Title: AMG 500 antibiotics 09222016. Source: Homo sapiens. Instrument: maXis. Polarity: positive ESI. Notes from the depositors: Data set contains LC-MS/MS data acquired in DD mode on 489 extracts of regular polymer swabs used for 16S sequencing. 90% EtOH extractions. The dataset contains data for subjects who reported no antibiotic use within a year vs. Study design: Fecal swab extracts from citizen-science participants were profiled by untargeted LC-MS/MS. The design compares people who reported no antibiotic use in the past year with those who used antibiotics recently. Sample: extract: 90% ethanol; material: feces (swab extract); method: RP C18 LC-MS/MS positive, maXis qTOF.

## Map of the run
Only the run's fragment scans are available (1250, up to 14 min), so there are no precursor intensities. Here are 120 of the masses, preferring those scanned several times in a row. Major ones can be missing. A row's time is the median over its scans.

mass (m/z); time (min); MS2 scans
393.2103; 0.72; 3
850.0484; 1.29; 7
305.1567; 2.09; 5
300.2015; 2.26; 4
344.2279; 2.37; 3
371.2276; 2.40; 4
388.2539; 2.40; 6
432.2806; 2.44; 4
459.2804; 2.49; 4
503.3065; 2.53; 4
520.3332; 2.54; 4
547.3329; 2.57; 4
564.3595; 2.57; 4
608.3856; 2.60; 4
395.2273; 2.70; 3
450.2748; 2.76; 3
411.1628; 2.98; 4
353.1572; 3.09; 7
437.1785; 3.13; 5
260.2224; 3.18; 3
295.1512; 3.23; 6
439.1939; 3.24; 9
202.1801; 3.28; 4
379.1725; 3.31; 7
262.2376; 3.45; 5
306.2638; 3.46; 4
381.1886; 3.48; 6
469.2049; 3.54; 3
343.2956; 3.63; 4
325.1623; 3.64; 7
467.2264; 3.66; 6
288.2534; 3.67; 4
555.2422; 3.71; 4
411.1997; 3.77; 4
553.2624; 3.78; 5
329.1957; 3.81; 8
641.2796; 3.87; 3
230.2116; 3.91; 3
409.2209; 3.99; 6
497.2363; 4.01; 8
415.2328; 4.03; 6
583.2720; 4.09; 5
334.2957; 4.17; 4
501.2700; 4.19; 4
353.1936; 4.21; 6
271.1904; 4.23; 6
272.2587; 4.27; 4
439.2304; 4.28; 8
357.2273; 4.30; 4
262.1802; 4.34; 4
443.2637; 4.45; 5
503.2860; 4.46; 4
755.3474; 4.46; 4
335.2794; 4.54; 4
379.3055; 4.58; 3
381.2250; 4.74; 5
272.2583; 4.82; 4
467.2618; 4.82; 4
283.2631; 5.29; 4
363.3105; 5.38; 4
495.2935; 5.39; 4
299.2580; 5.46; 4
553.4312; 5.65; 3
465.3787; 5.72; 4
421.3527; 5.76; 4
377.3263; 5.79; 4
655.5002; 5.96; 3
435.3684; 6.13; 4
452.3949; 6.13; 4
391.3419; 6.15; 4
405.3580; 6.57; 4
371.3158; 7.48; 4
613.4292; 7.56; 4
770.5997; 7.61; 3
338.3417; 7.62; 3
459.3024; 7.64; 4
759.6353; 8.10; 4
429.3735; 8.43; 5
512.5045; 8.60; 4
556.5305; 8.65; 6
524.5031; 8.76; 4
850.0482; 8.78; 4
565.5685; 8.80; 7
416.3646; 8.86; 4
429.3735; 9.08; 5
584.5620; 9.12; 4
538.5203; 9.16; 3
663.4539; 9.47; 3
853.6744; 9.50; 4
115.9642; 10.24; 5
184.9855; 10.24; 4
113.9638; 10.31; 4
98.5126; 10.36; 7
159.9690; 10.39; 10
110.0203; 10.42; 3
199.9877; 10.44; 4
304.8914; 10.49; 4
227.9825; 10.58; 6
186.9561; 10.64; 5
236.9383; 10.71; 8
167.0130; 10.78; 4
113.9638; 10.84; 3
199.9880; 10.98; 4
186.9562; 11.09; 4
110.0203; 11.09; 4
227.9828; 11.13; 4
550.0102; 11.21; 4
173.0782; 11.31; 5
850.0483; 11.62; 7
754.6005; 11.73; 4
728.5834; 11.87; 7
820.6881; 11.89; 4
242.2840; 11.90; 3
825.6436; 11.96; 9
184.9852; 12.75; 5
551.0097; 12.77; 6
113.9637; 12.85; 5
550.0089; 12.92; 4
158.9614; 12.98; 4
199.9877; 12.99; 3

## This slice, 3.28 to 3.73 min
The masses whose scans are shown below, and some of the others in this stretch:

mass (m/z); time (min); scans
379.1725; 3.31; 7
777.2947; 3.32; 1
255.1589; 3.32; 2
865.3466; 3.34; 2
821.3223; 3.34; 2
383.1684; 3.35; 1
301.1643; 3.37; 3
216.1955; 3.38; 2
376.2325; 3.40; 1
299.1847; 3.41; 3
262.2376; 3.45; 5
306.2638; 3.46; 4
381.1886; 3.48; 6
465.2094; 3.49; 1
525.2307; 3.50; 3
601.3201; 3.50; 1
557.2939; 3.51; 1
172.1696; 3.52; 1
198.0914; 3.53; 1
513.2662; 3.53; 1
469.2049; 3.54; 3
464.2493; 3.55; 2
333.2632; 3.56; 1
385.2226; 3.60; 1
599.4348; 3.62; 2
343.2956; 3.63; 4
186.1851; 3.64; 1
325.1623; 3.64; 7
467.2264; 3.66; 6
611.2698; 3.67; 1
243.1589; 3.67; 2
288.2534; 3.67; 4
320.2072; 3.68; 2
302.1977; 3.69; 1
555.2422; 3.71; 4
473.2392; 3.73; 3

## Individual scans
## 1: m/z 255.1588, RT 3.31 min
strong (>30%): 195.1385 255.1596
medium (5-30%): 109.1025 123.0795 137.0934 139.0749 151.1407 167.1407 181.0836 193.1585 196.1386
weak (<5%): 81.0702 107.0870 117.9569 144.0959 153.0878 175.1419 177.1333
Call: Tentative composition C14H23O4+. (p = 0.84).
Annotated peaks:
- 81.0702 = C6H9+ (C8H14O4 lost)
- 123.0795 = C8H11O+ (C6H12O3 lost)
- 139.0749 = C8H11O2+ (C6H12O2 lost)
- 193.1585 = C13H21O+ (CH2O3 lost)
- 195.1385 = C12H19O2+ (C2H4O2 lost)
- 255.1596 = C14H23O4+ precursor

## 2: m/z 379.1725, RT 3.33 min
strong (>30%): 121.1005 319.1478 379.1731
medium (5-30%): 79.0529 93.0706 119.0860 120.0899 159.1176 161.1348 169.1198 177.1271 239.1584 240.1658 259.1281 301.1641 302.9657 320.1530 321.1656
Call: Likely formula C18H28O7 ([M+Na]+, ion C18H28NaO7+). (p = 0.92). Likely class: Carboxylic acids and derivatives. This scan alone may not settle the call.
Annotated peaks:
- 93.0706 = C7H9+
- 119.0860 = C9H11+
- 121.1005 = C9H13+
- 159.1176 = C12H15+
- 169.1198 = C8H18NaO2+
- 177.1271 = C12H17O+
- 301.1641 = C15H25O6+ (C3H3NaO lost)
- 321.1656 = C16H26NaO5+ (C2H2O2 lost)
- 379.1731 = C18H28NaO7+ precursor

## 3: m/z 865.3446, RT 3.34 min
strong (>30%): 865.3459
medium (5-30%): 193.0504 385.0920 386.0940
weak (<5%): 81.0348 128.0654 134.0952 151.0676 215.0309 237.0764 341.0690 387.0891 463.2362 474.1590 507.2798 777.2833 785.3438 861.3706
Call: Unknown.

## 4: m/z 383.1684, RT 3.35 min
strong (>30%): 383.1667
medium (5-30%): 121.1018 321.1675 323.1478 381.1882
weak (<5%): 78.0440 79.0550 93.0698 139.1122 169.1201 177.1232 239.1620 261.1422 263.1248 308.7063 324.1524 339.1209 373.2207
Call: Likely formula C17H28O8 ([M+Na]+, ion C17H28NaO8+). (p = 0.95). Likely class: Carboxylic acids and derivatives.
Chance of each structure for C17H28O8 [M+Na]+:
- 4,6,8-triacetyloxynonan-2-yl acetate, CC(=O)OC(C)CC(CC(CC(C)OC(C)=O)OC(C)=O)OC(C)=O (25%)
- [5-acetyloxy-3,3-bis(2-acetyloxyethyl)pentyl] acetate, CC(=O)OCCC(CCOC(C)=O)(CCOC(C)=O)CCOC(C)=O (23%)
- [(2R,3R,4R,5S)-3,4,5-triacetyloxynonan-2-yl] acetate, CCCCC(OC(C)=O)C(OC(C)=O)C(OC(C)=O)C(C)OC(C)=O (8%)
- not listed (44%)
Annotated peaks:
- 79.0550 = C6H7+
- 93.0698 = C7H9+
- 121.1018 = C9H13+
- 139.1122 = C9H15O+
- 169.1201 = C8H18NaO2+
- 239.1620 = C12H24NaO3+ (C5H4O5 lost)
- 263.1248 = C13H20NaO4+ (C4H8O4 lost)
- 321.1675 = C16H26NaO5+ (CH2O3 lost)
- 383.1667 = C17H28NaO8+ precursor

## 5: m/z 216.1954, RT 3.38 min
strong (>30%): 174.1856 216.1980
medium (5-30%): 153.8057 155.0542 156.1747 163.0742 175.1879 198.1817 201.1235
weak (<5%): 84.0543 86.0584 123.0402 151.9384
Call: Losses from the precursor: C2H2O to 174.1856, C2H4O2 to 156.1747. Formula candidates: C12H26NO2+, score 0.72. If C12H26NO2+: assigned product ions: 174.1856 C10H24NO+, 156.1747 C10H22N+.

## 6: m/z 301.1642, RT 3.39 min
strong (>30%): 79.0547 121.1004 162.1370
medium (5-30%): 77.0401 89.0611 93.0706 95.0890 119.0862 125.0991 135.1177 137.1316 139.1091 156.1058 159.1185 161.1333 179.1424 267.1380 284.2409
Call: Likely formula C15H24O6 ([M+H]+, ion C15H25O6+). (p = 0.84).
Annotated peaks:
- 79.0547 = C6H7+
- 93.0706 = C7H9+
- 119.0862 = C9H11+ (C6H14O6 lost)
- 121.1004 = C9H13+ (C6H12O6 lost)
- 135.1177 = C10H15+ (C5H10O6 lost)
- 137.1316 = C10H17+ (C5H8O6 lost)
- 161.1333 = C12H17+ (C3H8O6 lost)
- 179.1424 = C12H19O+ (C3H6O5 lost)

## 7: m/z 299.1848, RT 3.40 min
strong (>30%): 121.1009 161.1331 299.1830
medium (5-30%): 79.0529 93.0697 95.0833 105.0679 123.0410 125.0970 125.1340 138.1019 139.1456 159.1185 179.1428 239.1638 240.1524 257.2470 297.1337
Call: Tentative composition C16H27O5+.

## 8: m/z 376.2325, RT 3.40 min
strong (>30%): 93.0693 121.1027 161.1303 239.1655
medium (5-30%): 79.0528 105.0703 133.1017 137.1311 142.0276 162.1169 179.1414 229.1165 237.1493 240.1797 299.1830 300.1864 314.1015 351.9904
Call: Ion formula C18H34NO7+; adduct and structure open. This scan alone may not settle the call.

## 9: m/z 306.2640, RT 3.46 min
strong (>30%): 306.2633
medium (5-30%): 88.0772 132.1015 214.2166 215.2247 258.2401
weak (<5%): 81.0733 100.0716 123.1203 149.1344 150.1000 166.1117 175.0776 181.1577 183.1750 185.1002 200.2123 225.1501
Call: Tentative composition C16H36NO4+. (p = 0.58).
Annotated peaks:
- 132.1015 = C6H14NO2+ (C10H22O2 lost)
- 214.2166 = C13H28NO+ (C3H8O3 lost)
- 306.2633 = C16H36NO4+ precursor

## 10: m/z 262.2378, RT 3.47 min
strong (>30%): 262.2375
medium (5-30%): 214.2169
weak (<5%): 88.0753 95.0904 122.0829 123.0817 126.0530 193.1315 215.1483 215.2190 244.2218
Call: Ion formula C14H32NO3+; adduct and structure open. This scan alone may not settle the call. (p = 0.91).
Annotated peaks:
- 88.0753 = C4H10NO+ (C10H22O2 lost)
- 214.2169 = C13H28NO+ (CH4O2 lost)
- 262.2375 = C14H32NO3+ precursor

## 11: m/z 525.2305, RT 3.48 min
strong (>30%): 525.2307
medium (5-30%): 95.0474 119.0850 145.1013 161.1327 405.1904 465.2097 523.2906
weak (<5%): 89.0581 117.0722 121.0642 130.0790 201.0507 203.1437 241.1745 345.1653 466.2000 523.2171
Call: Tentative composition C24H38NaO11+. (p = 0.81).
Annotated peaks:
- 95.0474 = C4H8NaO+
- 119.0850 = C9H11+
- 121.0642 = C8H9O+
- 145.1013 = C11H13+
- 161.1327 = C12H17+
- 203.1437 = C14H19O+
- 345.1653 = C18H26NaO5+ (C6H12O6 lost)
- 465.2097 = C22H34NaO9+ (C2H4O2 lost)
- 525.2307 = C24H38NaO11+ precursor

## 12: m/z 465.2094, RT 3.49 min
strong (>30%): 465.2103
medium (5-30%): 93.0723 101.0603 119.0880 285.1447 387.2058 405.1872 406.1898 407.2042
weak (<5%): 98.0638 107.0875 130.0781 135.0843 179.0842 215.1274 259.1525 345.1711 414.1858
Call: Tentative composition C22H34NaO9+. (p = 0.63).
Annotated peaks:
- 101.0603 = C5H9O2+
- 130.0781 = C10H10+•
- 179.0842 = C14H11+
- 215.1274 = C11H19O4+
- 285.1447 = C16H22NaO3+ (C6H12O6 lost)
- 345.1711 = C20H25O5+
- 405.1872 = C20H30NaO7+ (C2H4O2 lost)
- 465.2103 = C22H34NaO9+ precursor

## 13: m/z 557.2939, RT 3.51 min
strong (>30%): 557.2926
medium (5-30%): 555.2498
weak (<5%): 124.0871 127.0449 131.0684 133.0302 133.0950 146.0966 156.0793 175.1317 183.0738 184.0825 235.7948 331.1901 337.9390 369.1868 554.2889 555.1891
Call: Fragments with one fitting formula: 146.0966 C10H12N+.

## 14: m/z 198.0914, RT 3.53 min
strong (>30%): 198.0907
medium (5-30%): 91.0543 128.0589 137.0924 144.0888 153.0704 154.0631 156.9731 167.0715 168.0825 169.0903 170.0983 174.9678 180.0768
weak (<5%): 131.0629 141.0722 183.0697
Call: Tentative composition C13H12NO+.

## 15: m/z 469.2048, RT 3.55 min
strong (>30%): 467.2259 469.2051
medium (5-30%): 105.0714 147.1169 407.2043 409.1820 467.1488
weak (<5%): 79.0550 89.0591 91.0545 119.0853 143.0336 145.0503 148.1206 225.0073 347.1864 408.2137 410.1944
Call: Ion formula C21H34NaO10+; adduct and structure open. This ion alone may not settle the call.

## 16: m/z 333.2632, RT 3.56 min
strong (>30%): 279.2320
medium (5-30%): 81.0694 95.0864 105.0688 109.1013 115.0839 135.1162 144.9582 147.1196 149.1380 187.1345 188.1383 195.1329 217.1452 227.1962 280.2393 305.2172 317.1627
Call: Tentative composition C18H37O5+.

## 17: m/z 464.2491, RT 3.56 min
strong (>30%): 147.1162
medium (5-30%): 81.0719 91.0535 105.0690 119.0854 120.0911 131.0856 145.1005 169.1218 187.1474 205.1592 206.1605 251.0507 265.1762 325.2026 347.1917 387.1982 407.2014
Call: Likely formula C21H34O10 ([M+NH4]+, ion C21H38NO10+). (p = 0.87).
Annotated peaks:
- 91.0535 = C7H7+
- 105.0690 = C8H9+
- 119.0854 = C9H11+
- 131.0856 = C10H11+
- 145.1005 = C11H13+
- 147.1162 = C11H15+
- 169.1218 = C10H17O2+
- 187.1474 = C14H19+
- 205.1592 = C14H21O+
- 325.2026 = C18H29O5+ (C3H9NO5 lost)

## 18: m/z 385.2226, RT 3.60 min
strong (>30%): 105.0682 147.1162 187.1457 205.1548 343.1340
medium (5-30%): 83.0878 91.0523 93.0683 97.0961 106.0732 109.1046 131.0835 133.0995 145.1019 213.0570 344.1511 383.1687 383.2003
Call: Likely formula C20H32O7 ([M+H]+, ion C20H33O7+). Much of the strong signal is not assigned to this ion.

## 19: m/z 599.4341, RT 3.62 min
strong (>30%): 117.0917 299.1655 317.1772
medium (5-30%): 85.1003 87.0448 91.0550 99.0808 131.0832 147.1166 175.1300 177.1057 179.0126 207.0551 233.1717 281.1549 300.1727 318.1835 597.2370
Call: Tentative composition C30H63O11+. This scan alone may not settle the call.

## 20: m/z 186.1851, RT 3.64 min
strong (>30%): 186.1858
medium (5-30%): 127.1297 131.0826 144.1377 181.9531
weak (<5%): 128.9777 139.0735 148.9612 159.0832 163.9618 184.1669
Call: Likely formula C11H23NO ([M+H]+, ion C11H24NO+).

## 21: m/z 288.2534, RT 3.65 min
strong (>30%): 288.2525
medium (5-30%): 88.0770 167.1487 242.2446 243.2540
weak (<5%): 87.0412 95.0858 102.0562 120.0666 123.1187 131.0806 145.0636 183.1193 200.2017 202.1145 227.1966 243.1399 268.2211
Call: Likely formula C16H33NO3 ([M+H]+, ion C16H34NO3+).

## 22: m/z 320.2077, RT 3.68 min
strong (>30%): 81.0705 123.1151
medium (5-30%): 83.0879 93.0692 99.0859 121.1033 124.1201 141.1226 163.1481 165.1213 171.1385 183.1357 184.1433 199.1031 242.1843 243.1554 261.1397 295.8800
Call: Ion formula C15H30NO6+; adduct and structure open. This scan alone may not settle the call. Much of the strong signal is not assigned to this ion.

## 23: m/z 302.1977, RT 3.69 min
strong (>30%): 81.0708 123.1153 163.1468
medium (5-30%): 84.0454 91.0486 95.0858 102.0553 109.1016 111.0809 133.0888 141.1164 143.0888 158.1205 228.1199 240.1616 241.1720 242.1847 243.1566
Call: Fragments with one fitting formula: 111.0809 C7H11O+, 109.1016 C8H13+, 102.0553 C4H8NO2+, 95.0858 C7H11+, 81.0708 C6H9+.

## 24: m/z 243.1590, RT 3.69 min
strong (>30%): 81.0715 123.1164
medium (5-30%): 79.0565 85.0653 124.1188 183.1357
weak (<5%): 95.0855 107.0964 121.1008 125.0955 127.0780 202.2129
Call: Ion formula C13H23O4+; adduct and structure open. This scan alone may not settle the call. (p = 0.91).
Annotated peaks:
- 85.0653 = C5H9O+ (C8H14O3 lost)
- 123.1164 = C9H15+ (C4H8O4 lost)

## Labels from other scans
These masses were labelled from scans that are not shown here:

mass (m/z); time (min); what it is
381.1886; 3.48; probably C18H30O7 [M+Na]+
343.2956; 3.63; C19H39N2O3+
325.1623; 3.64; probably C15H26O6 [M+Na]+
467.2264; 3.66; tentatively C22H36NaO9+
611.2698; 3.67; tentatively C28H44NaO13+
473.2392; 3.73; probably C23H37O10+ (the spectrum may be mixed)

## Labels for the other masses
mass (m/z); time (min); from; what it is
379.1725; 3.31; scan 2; probably C18H28O7 [M+Na]+
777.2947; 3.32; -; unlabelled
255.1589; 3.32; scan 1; tentatively C14H23O4+
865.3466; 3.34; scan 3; unlabelled
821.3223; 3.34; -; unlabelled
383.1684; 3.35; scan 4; probably C17H28O8 [M+Na]+
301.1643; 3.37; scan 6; probably C15H24O6 [M+H]+
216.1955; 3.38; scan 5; unlabelled
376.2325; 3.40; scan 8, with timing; probably [M+NH4]+ of the molecule that gives 381.1886 (C18H30O7)
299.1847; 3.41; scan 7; tentatively C16H27O5+
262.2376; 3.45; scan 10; probably C14H32NO3+
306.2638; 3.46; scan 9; tentatively C16H36NO4+
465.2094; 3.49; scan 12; tentatively C22H34NaO9+
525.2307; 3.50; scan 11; tentatively C24H38NaO11+
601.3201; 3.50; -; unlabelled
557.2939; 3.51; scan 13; unlabelled
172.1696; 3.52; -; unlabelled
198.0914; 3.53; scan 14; tentatively C13H12NO+
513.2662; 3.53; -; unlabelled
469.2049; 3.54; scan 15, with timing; probably [M+Na]+ of the molecule that gives 464.2493 (C21H34O10)
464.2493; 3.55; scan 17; probably C21H34O10 [M+NH4]+
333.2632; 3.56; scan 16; tentatively C18H37O5+
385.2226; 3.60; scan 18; probably C20H32O7 [M+H]+ (the spectrum may be mixed)
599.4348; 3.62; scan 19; tentatively C30H63O11+
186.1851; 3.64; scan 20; probably C11H23NO [M+H]+
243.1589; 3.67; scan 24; probably C13H23O4+
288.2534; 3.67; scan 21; probably C16H33NO3 [M+H]+
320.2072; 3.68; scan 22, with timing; probably [M+NH4]+ of the molecule that gives 325.1623 (C15H26O6)
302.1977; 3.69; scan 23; unlabelled
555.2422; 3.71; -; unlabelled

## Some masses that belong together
- At 3.48 min, 2 masses probably come from one molecule, C18H30O7: 381.1886 [M+Na]+ and 376.2325 [M+NH4]+.
- At 3.55 min, 2 masses probably come from one molecule, C21H34O10: 464.2493 [M+NH4]+ and 469.2049 [M+Na]+.
- At 3.64 min, 2 masses probably come from one molecule, C15H26O6: 325.1623 [M+Na]+ and 320.2072 [M+NH4]+.